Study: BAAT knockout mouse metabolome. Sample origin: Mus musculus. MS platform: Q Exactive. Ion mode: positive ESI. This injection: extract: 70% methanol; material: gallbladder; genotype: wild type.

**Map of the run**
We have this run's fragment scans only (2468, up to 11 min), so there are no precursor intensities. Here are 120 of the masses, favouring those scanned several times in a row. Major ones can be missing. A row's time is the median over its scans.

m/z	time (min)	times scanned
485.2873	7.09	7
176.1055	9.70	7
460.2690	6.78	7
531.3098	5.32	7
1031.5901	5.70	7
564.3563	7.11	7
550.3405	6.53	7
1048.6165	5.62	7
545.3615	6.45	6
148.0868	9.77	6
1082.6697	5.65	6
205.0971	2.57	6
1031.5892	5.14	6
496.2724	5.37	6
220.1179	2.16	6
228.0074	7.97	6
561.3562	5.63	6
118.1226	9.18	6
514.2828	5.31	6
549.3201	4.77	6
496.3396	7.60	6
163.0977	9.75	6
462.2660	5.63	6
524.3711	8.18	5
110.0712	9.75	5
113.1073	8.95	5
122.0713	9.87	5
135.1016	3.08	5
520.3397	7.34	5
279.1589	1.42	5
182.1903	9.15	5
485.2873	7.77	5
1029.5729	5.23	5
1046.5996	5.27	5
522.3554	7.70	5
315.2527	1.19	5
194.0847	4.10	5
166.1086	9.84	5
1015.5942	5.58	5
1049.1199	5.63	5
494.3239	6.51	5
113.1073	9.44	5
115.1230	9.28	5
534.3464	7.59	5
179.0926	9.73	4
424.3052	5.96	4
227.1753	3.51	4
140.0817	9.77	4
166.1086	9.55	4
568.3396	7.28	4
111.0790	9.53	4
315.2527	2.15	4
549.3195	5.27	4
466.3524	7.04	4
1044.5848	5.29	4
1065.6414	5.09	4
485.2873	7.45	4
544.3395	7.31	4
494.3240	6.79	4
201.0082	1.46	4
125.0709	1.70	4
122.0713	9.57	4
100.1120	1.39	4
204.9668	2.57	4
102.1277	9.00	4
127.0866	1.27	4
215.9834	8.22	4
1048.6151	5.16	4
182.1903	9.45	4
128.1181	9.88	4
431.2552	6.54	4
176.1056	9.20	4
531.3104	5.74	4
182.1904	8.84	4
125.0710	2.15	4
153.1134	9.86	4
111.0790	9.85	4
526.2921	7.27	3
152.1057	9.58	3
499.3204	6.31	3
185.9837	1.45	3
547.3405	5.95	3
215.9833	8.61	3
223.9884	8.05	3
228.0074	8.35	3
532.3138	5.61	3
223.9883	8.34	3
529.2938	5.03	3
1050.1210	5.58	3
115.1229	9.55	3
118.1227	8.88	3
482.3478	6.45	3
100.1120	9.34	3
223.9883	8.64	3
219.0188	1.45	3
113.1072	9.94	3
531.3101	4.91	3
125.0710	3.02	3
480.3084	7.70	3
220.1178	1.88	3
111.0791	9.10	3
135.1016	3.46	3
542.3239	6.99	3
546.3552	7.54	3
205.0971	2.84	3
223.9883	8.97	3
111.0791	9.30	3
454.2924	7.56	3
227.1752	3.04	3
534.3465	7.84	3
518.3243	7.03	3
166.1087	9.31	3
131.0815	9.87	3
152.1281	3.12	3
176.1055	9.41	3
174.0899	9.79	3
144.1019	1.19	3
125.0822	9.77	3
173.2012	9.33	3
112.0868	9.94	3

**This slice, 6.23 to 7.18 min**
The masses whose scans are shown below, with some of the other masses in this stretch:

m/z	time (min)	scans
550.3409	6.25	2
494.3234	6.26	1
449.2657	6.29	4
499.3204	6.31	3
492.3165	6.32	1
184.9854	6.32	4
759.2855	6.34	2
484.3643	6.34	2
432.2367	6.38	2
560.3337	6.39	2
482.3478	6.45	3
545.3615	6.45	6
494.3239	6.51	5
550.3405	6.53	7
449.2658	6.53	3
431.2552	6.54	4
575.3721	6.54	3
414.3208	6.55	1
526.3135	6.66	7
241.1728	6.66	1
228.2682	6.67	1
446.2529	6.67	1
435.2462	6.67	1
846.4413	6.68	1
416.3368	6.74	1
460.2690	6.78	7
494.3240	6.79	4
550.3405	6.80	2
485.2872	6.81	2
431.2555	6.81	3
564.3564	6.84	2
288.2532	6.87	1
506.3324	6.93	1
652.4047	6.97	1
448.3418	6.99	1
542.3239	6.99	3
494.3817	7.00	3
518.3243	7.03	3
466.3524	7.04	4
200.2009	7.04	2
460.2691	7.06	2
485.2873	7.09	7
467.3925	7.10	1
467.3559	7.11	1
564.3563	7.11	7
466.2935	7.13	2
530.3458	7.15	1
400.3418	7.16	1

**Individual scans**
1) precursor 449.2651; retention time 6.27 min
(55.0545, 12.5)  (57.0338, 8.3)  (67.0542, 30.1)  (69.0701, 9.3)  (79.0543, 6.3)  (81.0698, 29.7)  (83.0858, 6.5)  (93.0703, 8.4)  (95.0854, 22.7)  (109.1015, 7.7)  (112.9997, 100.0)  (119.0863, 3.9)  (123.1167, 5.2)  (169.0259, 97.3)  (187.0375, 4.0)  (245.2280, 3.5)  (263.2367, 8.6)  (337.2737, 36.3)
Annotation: [M+H]+ of C22H41O7P; a weak lead is CCCCCC=CCC=CCCCCCCCC(=O)OCC(O)COP(=O)(O)OC or something close to it. Estimated probability 0.54. Class: Glycerophospholipids.
Peak formulas, by exact mass:
- 55.0545 C4H7+
- 57.0338 C3H5O+
- 67.0542 C5H7+
- 69.0701 C5H9+
- 79.0543 C6H7+
- 81.0698 C6H9+
- 83.0858 C6H11+
- 93.0703 C7H9+
- 95.0854 C7H11+
- 109.1015 C8H13+
- 112.9997 CH6O4P+
- 123.1167 C9H15+
- 169.0259 C4H10O5P+
- 263.2367 C18H31O+ (loss of C4H11O6P)
- 337.2737 C21H37O3+ (loss of CH5O4P)

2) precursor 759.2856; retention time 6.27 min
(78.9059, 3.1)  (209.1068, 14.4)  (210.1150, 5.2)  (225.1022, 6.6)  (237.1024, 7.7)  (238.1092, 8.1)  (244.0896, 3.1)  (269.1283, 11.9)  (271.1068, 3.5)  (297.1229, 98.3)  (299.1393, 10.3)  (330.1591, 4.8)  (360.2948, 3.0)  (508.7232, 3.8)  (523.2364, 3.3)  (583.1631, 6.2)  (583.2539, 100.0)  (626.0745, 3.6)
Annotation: Mass differences fit C6H8O6 to 583.2539. Formula candidates: C39H43N4O12+, score 0.10.

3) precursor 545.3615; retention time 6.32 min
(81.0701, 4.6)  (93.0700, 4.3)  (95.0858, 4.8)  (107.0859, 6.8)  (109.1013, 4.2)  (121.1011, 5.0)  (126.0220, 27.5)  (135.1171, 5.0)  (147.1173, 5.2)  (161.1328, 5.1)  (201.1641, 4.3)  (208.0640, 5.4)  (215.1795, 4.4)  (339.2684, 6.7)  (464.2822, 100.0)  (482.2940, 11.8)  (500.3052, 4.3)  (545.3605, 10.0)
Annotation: Ion C28H53N2O6S+, likely [M+NH4]+ of C28H49NO6S; structure open. Estimated probability 0.93. Class: Steroids and steroid derivatives.
Peak formulas, by exact mass:
- 81.0701 C6H9+
- 93.0700 C7H9+
- 95.0858 C7H11+
- 107.0859 C8H11+
- 109.1013 C8H13+
- 121.1011 C9H13+
- 126.0220 C2H8NO3S+
- 135.1171 C10H15+
- 147.1173 C11H15+
- 161.1328 C12H17+
- 201.1641 C15H21+
- 208.0640 C7H14NO4S+
- 215.1795 C16H23+
- 464.2822 C26H42NO4S+
- 482.2940 C26H44NO5S+
- 500.3052 C26H46NO6S+ (loss of C2H7N)
- 545.3605 precursor
Structure candidates for C28H49NO6S [M+NH4]+, most likely first:
- 0.07 CCOC1CCC2(C)C(C1)CC(O)C1C2CCC2(C)C(C(C)CCC(=O)NCCS(=O)(=O)O)CCC12
- 0.06 CCOC1CC2CC(O)CCC2(C)C2CCC3(C)C(C(C)CCC(=O)NCCS(=O)(=O)O)CCC3C12
- 0.05 CCOS(=O)(=O)CCNC(=O)CCC(C)C1CCC2C3C(O)CC4CC(O)CCC4(C)C3CCC12C
- 0.03 COC1CCC2(C)C(C1)CC(OC)C1C2CCC2(C)C(C(C)CCC(=O)NCCS(=O)(=O)O)CCC12
- 0.79 something else

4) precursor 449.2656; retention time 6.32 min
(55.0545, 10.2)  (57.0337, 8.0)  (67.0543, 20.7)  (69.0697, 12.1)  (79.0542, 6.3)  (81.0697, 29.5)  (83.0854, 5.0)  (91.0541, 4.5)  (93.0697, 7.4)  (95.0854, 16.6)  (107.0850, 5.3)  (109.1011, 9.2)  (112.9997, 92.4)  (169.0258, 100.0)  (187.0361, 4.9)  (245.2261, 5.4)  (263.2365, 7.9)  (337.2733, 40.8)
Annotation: [M+H]+ of C22H41O7P; a weak lead is CCCCCC=CCC=CCCCCCCCC(=O)OCC(O)COP(=O)(O)OC or something close to it. Estimated probability 0.54. Class: Glycerophospholipids.
Peak formulas, by exact mass:
- 55.0545 C4H7+
- 57.0337 C3H5O+
- 67.0543 C5H7+
- 69.0697 C5H9+
- 79.0542 C6H7+
- 81.0697 C6H9+
- 83.0854 C6H11+
- 91.0541 C7H7+
- 93.0697 C7H9+
- 95.0854 C7H11+
- 107.0850 C8H11+
- 109.1011 C8H13+
- 112.9997 CH6O4P+
- 169.0258 C4H10O5P+
- 187.0361 C4H12O6P+
- 245.2261 C18H29+
- 263.2365 C18H31O+ (loss of C4H11O6P)
- 337.2733 C21H37O3+ (loss of CH5O4P)

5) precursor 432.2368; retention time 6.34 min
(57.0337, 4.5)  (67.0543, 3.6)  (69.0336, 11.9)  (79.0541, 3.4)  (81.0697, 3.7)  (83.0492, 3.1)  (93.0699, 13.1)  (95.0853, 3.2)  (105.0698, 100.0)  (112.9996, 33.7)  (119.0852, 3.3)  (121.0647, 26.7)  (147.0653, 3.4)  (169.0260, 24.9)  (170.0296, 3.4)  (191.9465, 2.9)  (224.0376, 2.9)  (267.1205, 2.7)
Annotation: Ion C24H34NO6+, likely [M+NH4]+ of C24H30O6; structure open. A better scan would help confirm this. Estimated probability 0.89.
Peak formulas, by exact mass:
- 57.0337 C3H5O+
- 69.0336 C4H5O+
- 93.0699 C7H9+
- 105.0698 C8H9+
- 121.0647 C8H9O+

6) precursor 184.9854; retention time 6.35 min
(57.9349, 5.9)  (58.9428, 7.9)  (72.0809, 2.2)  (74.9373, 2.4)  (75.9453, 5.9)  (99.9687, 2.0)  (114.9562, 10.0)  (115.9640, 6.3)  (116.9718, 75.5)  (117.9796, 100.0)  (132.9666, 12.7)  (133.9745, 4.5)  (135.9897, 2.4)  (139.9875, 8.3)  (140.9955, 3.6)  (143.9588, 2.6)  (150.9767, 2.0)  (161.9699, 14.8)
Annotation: Reads as inorganic or metal-containing ion. Estimated probability 0.80.

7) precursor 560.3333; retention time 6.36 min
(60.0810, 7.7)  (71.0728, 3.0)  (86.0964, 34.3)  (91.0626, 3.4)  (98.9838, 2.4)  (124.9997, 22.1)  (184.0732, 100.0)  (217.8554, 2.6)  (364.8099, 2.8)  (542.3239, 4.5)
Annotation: Ion C28H51NO8P+, likely [M+H]+ of C28H50NO8P; structure open. Estimated probability 0.95. Class: Glycerophospholipids.
Peak formulas, by exact mass:
- 60.0810 C3H10N+
- 86.0964 C5H12N+
- 124.9997 C2H6O4P+
- 184.0732 C5H15NO4P+
- 542.3239 C28H49NO7P+ (loss of H2O)

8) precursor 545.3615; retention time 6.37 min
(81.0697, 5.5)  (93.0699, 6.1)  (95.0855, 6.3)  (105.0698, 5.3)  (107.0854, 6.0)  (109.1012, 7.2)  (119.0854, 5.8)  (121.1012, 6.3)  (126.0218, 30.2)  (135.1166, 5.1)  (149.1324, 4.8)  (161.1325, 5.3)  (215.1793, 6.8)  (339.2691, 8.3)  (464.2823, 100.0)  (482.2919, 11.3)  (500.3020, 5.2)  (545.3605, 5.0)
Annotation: Ion C28H53N2O6S+, likely [M+NH4]+ of C28H49NO6S; structure open. Estimated probability 0.92. Class: Steroids and steroid derivatives.
Peak formulas, by exact mass:
- 81.0697 C6H9+
- 93.0699 C7H9+
- 95.0855 C7H11+
- 105.0698 C8H9+
- 107.0854 C8H11+
- 109.1012 C8H13+
- 119.0854 C9H11+
- 121.1012 C9H13+
- 126.0218 C2H8NO3S+
- 135.1166 C10H15+
- 149.1324 C11H17+
- 161.1325 C12H17+
- 215.1793 C16H23+
- 464.2823 C26H42NO4S+
- 482.2919 C26H44NO5S+
- 545.3605 precursor
Structure candidates for C28H49NO6S [M+NH4]+, most likely first:
- 0.07 CCOC1CCC2(C)C(C1)CC(O)C1C2CCC2(C)C(C(C)CCC(=O)NCCS(=O)(=O)O)CCC12
- 0.06 CCOC1CC2CC(O)CCC2(C)C2CCC3(C)C(C(C)CCC(=O)NCCS(=O)(=O)O)CCC3C12
- 0.05 CCOS(=O)(=O)CCNC(=O)CCC(C)C1CCC2C3C(O)CC4CC(O)CCC4(C)C3CCC12C
- 0.03 COC1CCC2(C)C(C1)CC(OC)C1C2CCC2(C)C(C(C)CCC(=O)NCCS(=O)(=O)O)CCC12
- 0.79 something else

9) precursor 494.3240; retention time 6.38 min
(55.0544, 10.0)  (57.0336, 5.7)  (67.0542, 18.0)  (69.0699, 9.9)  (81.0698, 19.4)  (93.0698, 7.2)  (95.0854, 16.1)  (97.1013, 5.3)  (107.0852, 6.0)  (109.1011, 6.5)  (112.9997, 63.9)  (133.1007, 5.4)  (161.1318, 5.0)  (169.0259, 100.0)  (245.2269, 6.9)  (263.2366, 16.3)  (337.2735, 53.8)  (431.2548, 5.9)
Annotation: Ion C24H49NO7P+, likely [M+NH4]+ of C24H45O7P; structure open. Estimated probability 0.76. Class: Glycerophospholipids.
Peak formulas, by exact mass:
- 55.0544 C4H7+
- 57.0336 C3H5O+
- 67.0542 C5H7+
- 69.0699 C5H9+
- 81.0698 C6H9+
- 93.0698 C7H9+
- 95.0854 C7H11+
- 97.1013 C7H13+
- 107.0852 C8H11+
- 109.1011 C8H13+
- 112.9997 CH6O4P+
- 133.1007 C10H13+
- 161.1318 C12H17+
- 169.0259 C4H10O5P+
- 245.2269 C18H29+
- 263.2366 C18H31O+
- 337.2735 C21H37O3+
- 431.2548 C22H40O6P+

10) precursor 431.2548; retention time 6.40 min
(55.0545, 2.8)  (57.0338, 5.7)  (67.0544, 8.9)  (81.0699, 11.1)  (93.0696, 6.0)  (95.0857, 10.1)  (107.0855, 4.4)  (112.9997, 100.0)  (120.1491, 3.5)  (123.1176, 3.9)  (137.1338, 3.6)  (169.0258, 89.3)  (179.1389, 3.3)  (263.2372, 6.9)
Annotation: Fragments with one fitting formula: 95.0857 C7H11+, 93.0696 C7H9+, 81.0699 C6H9+, 67.0544 C5H7+, 57.0338 C3H5O+. Formula candidates: C22H40O6P+, score 0.42; C24H40KO4+, score 0.10.

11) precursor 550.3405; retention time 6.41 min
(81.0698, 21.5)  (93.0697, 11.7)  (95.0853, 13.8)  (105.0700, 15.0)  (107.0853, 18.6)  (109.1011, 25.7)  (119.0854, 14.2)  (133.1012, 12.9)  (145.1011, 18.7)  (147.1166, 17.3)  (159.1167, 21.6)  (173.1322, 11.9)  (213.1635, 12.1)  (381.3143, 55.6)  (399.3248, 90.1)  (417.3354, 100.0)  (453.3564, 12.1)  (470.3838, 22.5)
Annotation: The ion is C27H52NO8S+. Estimated probability 0.97. Class: Steroids and steroid derivatives.
Peak formulas, by exact mass:
- 81.0698 C6H9+
- 93.0697 C7H9+
- 95.0853 C7H11+
- 105.0700 C8H9+
- 107.0853 C8H11+
- 109.1011 C8H13+
- 119.0854 C9H11+
- 133.1012 C10H13+
- 145.1011 C11H13+
- 147.1166 C11H15+
- 159.1167 C12H15+
- 173.1322 C13H17+
- 213.1635 C16H21+
- 453.3564 C27H49O5+ (loss of H3NO3S)
- 470.3838 C27H52NO5+ (loss of SO3)

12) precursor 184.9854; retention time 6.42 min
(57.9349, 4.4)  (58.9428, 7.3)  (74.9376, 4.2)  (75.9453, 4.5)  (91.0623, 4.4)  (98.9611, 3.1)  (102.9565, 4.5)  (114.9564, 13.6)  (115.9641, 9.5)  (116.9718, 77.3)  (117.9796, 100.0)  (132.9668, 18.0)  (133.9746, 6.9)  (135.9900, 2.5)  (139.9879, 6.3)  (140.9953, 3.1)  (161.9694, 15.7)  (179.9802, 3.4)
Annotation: Reads as inorganic or metal-containing ion. Estimated probability 0.80.

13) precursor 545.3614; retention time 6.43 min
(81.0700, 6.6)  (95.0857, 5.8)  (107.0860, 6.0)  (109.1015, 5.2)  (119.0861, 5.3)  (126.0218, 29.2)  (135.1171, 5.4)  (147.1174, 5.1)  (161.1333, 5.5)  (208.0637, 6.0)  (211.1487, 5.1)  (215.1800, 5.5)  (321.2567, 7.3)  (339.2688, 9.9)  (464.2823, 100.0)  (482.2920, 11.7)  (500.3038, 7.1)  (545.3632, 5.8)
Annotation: Ion C28H53N2O6S+, likely [M+NH4]+ of C28H49NO6S; structure open. Estimated probability 0.93. Class: Steroids and steroid derivatives.
Peak formulas, by exact mass:
- 81.0700 C6H9+
- 95.0857 C7H11+
- 107.0860 C8H11+
- 109.1015 C8H13+
- 119.0861 C9H11+
- 126.0218 C2H8NO3S+
- 135.1171 C10H15+
- 147.1174 C11H15+
- 161.1333 C12H17+
- 208.0637 C7H14NO4S+
- 211.1487 C16H19+
- 215.1800 C16H23+
- 321.2567 C16H37N2O2S+
- 464.2823 C26H42NO4S+
- 482.2920 C26H44NO5S+
- 500.3038 C26H46NO6S+ (loss of C2H7N)
- 545.3632 precursor
Structure candidates for C28H49NO6S [M+NH4]+, most likely first:
- 0.07 CCOC1CCC2(C)C(C1)CC(O)C1C2CCC2(C)C(C(C)CCC(=O)NCCS(=O)(=O)O)CCC12
- 0.06 CCOC1CC2CC(O)CCC2(C)C2CCC3(C)C(C(C)CCC(=O)NCCS(=O)(=O)O)CCC3C12
- 0.05 CCOS(=O)(=O)CCNC(=O)CCC(C)C1CCC2C3C(O)CC4CC(O)CCC4(C)C3CCC12C
- 0.03 COC1CCC2(C)C(C1)CC(OC)C1C2CCC2(C)C(C(C)CCC(=O)NCCS(=O)(=O)O)CCC12
- 0.79 something else

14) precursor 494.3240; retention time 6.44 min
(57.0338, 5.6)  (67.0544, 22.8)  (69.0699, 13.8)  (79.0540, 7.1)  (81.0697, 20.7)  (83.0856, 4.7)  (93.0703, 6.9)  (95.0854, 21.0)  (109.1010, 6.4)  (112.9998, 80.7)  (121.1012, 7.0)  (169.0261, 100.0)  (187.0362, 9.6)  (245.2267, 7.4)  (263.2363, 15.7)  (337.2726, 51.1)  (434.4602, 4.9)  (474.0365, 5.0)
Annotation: Ion C24H49NO7P+, likely [M+NH4]+ of C24H45O7P; structure open. Estimated probability 0.77. Class: Glycerophospholipids.
Peak formulas, by exact mass:
- 57.0338 C3H5O+
- 67.0544 C5H7+
- 69.0699 C5H9+
- 79.0540 C6H7+
- 81.0697 C6H9+
- 83.0856 C6H11+
- 93.0703 C7H9+
- 95.0854 C7H11+
- 109.1010 C8H13+
- 112.9998 CH6O4P+
- 121.1012 C9H13+
- 169.0261 C4H10O5P+
- 187.0362 C4H12O6P+
- 245.2267 C18H29+
- 263.2363 C18H31O+
- 337.2726 C21H37O3+

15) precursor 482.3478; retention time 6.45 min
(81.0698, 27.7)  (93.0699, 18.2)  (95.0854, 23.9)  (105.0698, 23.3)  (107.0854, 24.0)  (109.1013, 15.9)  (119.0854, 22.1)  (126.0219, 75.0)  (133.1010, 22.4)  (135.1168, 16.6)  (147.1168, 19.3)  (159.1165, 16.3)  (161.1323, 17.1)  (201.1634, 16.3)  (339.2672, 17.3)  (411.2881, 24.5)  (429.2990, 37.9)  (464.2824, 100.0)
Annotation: Ion C27H48NO6+, likely [M+NH4]+ of C27H44O6; structure open. Estimated probability 0.74. Class: Steroids and steroid derivatives.
Peak formulas, by exact mass:
- 81.0698 C6H9+
- 93.0699 C7H9+
- 95.0854 C7H11+
- 105.0698 C8H9+
- 107.0854 C8H11+
- 109.1013 C8H13+
- 119.0854 C9H11+
- 133.1010 C10H13+
- 135.1168 C10H15+
- 147.1168 C11H15+
- 159.1165 C12H15+
- 161.1323 C12H17+
- 201.1634 C15H21+
- 339.2672 C24H35O+
- 411.2881 C27H39O3+
- 429.2990 C27H41O4+ (loss of 2 H2O + NH3)

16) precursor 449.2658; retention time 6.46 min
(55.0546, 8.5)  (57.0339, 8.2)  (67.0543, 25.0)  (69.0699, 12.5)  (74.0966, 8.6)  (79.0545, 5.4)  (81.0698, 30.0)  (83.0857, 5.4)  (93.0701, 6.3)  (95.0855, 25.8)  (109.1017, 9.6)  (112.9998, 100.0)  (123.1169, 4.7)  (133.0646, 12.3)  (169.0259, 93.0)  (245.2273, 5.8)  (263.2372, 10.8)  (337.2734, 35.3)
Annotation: [M+H]+ of C22H41O7P; a weak lead is CCCCCC=CCC=CCCCCCCCC(=O)OCC(O)COP(=O)(O)OC or something close to it. Estimated probability 0.53. Class: Glycerophospholipids.
Peak formulas, by exact mass:
- 55.0546 C4H7+
- 57.0339 C3H5O+
- 67.0543 C5H7+
- 69.0699 C5H9+
- 79.0545 C6H7+
- 81.0698 C6H9+
- 83.0857 C6H11+
- 93.0701 C7H9+
- 95.0855 C7H11+
- 109.1017 C8H13+
- 112.9998 CH6O4P+
- 123.1169 C9H15+
- 133.0646 C9H9O+
- 169.0259 C4H10O5P+
- 263.2372 C18H31O+ (loss of C4H11O6P)
- 337.2734 C21H37O3+ (loss of CH5O4P)

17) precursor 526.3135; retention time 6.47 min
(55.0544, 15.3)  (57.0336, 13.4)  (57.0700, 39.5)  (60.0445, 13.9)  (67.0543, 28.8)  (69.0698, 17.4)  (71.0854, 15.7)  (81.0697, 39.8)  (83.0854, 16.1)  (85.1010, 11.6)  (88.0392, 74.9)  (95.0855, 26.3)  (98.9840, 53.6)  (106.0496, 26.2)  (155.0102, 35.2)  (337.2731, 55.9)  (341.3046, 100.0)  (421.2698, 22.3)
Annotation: Likely the lipid LPS 18:0 (C24H48NO9P, [M+H]+). Estimated probability 0.82.
Peak formulas, by exact mass:
- 55.0544 C4H7+
- 57.0336 C3H5O+
- 57.0700 C4H9+
- 60.0445 C2H6NO+
- 67.0543 C5H7+
- 69.0698 C5H9+
- 71.0854 C5H11+
- 81.0697 C6H9+
- 83.0854 C6H11+
- 85.1010 C6H13+
- 88.0392 C3H6NO2+
- 95.0855 C7H11+
- 98.9840 H4O4P+
- 106.0496 C3H8NO3+
- 155.0102 C3H8O5P+
- 337.2731 C21H37O3+
- 341.3046 C21H41O3+ (loss of C3H8NO6P)
- 421.2698 C21H42O6P+ (loss of C3H7NO3)

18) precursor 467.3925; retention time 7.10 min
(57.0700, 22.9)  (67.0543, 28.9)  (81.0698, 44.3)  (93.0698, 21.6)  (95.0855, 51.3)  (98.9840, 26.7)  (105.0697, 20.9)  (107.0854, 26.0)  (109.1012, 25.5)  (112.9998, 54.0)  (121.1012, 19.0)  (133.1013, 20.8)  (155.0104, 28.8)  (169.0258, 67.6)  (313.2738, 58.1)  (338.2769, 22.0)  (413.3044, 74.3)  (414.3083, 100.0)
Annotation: Ion formula probably C28H52NO4+. Estimated probability 0.87. Class: Steroids and steroid derivatives. The selected precursor is its M+1 isotope peak.

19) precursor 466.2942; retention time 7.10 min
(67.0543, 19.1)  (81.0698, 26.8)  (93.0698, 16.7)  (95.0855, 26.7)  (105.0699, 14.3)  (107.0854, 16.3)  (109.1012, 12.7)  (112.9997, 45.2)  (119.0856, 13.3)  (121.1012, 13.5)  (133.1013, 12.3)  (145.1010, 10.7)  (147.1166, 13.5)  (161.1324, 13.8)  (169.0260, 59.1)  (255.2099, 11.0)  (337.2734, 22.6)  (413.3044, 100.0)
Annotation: Ion formula probably C22H45NO7P+. A better scan would help confirm this. Estimated probability 0.73.
Peak formulas, by exact mass:
- 67.0543 C5H7+
- 81.0698 C6H9+
- 93.0698 C7H9+
- 95.0855 C7H11+
- 105.0699 C8H9+
- 107.0854 C8H11+
- 109.1012 C8H13+
- 112.9997 CH6O4P+
- 119.0856 C9H11+
- 121.1012 C9H13+
- 133.1013 C10H13+
- 145.1010 C11H13+
- 147.1166 C11H15+
- 161.1324 C12H17+
- 169.0260 C4H10O5P+
- 255.2099 C19H27+
- 337.2734 C21H37O3+
Structure candidates for C22H41O7P [M+NH4]+, most likely first:
- 0.37 CCCCCC=CCC=CCCCCCCCC(=O)OCC(O)COP(=O)(O)OC
- 0.63 something else

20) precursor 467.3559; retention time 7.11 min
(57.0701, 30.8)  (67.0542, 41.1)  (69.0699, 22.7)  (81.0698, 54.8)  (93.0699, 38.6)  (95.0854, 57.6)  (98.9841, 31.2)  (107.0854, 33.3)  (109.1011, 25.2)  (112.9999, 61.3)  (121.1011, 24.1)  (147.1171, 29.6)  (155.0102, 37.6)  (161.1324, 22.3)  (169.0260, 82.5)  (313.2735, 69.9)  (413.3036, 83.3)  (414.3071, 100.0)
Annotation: Ion C27H48NO5+, likely [M+NH4]+ of C27H44O5; structure open. The selected precursor is its M+1 isotope peak. Estimated probability 0.77.

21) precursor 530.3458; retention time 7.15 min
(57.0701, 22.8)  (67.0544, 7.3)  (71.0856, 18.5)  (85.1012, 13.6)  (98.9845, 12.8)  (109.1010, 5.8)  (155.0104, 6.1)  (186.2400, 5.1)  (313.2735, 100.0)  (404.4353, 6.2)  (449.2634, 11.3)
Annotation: Likely the lipid LPG 18:0 (C24H49O9P, [M+NH4]+). Estimated probability 0.88.
Peak formulas, by exact mass:
- 57.0701 C4H9+
- 67.0544 C5H7+
- 71.0856 C5H11+
- 85.1012 C6H13+
- 98.9845 H4O4P+
- 109.1010 C8H13+
- 155.0104 C3H8O5P+
- 313.2735 C19H37O3+

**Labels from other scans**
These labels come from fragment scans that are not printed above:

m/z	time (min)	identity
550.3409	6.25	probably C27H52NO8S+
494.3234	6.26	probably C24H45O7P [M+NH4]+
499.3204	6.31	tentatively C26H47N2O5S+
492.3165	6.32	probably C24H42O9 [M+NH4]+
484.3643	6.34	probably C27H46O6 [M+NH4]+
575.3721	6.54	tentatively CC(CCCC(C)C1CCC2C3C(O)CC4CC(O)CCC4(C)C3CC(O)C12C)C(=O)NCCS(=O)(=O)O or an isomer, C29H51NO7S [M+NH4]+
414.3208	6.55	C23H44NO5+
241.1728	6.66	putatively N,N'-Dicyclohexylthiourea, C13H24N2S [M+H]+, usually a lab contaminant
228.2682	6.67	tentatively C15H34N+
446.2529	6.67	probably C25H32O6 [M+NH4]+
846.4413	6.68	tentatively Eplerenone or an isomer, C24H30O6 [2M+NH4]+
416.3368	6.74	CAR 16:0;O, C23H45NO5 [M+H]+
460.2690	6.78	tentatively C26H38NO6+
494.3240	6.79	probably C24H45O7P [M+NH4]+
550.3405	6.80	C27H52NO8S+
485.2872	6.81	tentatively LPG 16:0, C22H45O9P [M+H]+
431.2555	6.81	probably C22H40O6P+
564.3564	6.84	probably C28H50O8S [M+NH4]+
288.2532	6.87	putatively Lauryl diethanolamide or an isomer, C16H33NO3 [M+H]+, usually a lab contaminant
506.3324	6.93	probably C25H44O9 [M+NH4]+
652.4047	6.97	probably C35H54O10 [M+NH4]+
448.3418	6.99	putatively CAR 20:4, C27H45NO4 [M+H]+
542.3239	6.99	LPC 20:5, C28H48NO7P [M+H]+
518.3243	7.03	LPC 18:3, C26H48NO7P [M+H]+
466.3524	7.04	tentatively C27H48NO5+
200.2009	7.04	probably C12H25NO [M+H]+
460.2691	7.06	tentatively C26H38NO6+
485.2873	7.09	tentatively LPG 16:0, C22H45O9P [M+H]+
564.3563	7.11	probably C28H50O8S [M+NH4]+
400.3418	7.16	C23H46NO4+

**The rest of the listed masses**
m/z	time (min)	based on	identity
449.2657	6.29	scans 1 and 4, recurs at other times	tentatively CCCCCC=CCC=CCCCCCCCC(=O)OCC(O)COP(=O)(O)OC or an isomer, C22H41O7P [M+H]+ (perhaps background, or a peak's tail)
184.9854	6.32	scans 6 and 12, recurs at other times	probably an inorganic or metal-containing ion (perhaps background, or a peak's tail)
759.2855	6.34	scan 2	unknown
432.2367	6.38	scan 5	probably C24H30O6 [M+NH4]+
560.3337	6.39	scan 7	probably C28H50NO8P [M+H]+
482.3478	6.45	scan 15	probably C27H44O6 [M+NH4]+
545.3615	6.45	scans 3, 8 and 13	probably C28H49NO6S [M+NH4]+
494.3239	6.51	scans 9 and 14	probably C24H45O7P [M+NH4]+
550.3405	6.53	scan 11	C27H52NO8S+
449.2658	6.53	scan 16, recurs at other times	tentatively CCCCCC=CCC=CCCCCCCCC(=O)OCC(O)COP(=O)(O)OC or an isomer, C22H41O7P [M+H]+ (perhaps background, or a peak's tail)
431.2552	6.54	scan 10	unknown
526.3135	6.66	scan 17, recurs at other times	likely LPS 18:0, C24H48NO9P [M+H]+ (perhaps background, or a peak's tail)
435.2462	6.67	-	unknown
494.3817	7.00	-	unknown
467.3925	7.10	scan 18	perhaps an isotope peak of C28H52NO4+
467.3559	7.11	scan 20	perhaps an isotope peak of C27H48NO5+
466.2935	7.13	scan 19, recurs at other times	tentatively C22H45NO7P+ (perhaps background, or a peak's tail)
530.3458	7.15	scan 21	likely LPG 18:0, C24H49O9P [M+NH4]+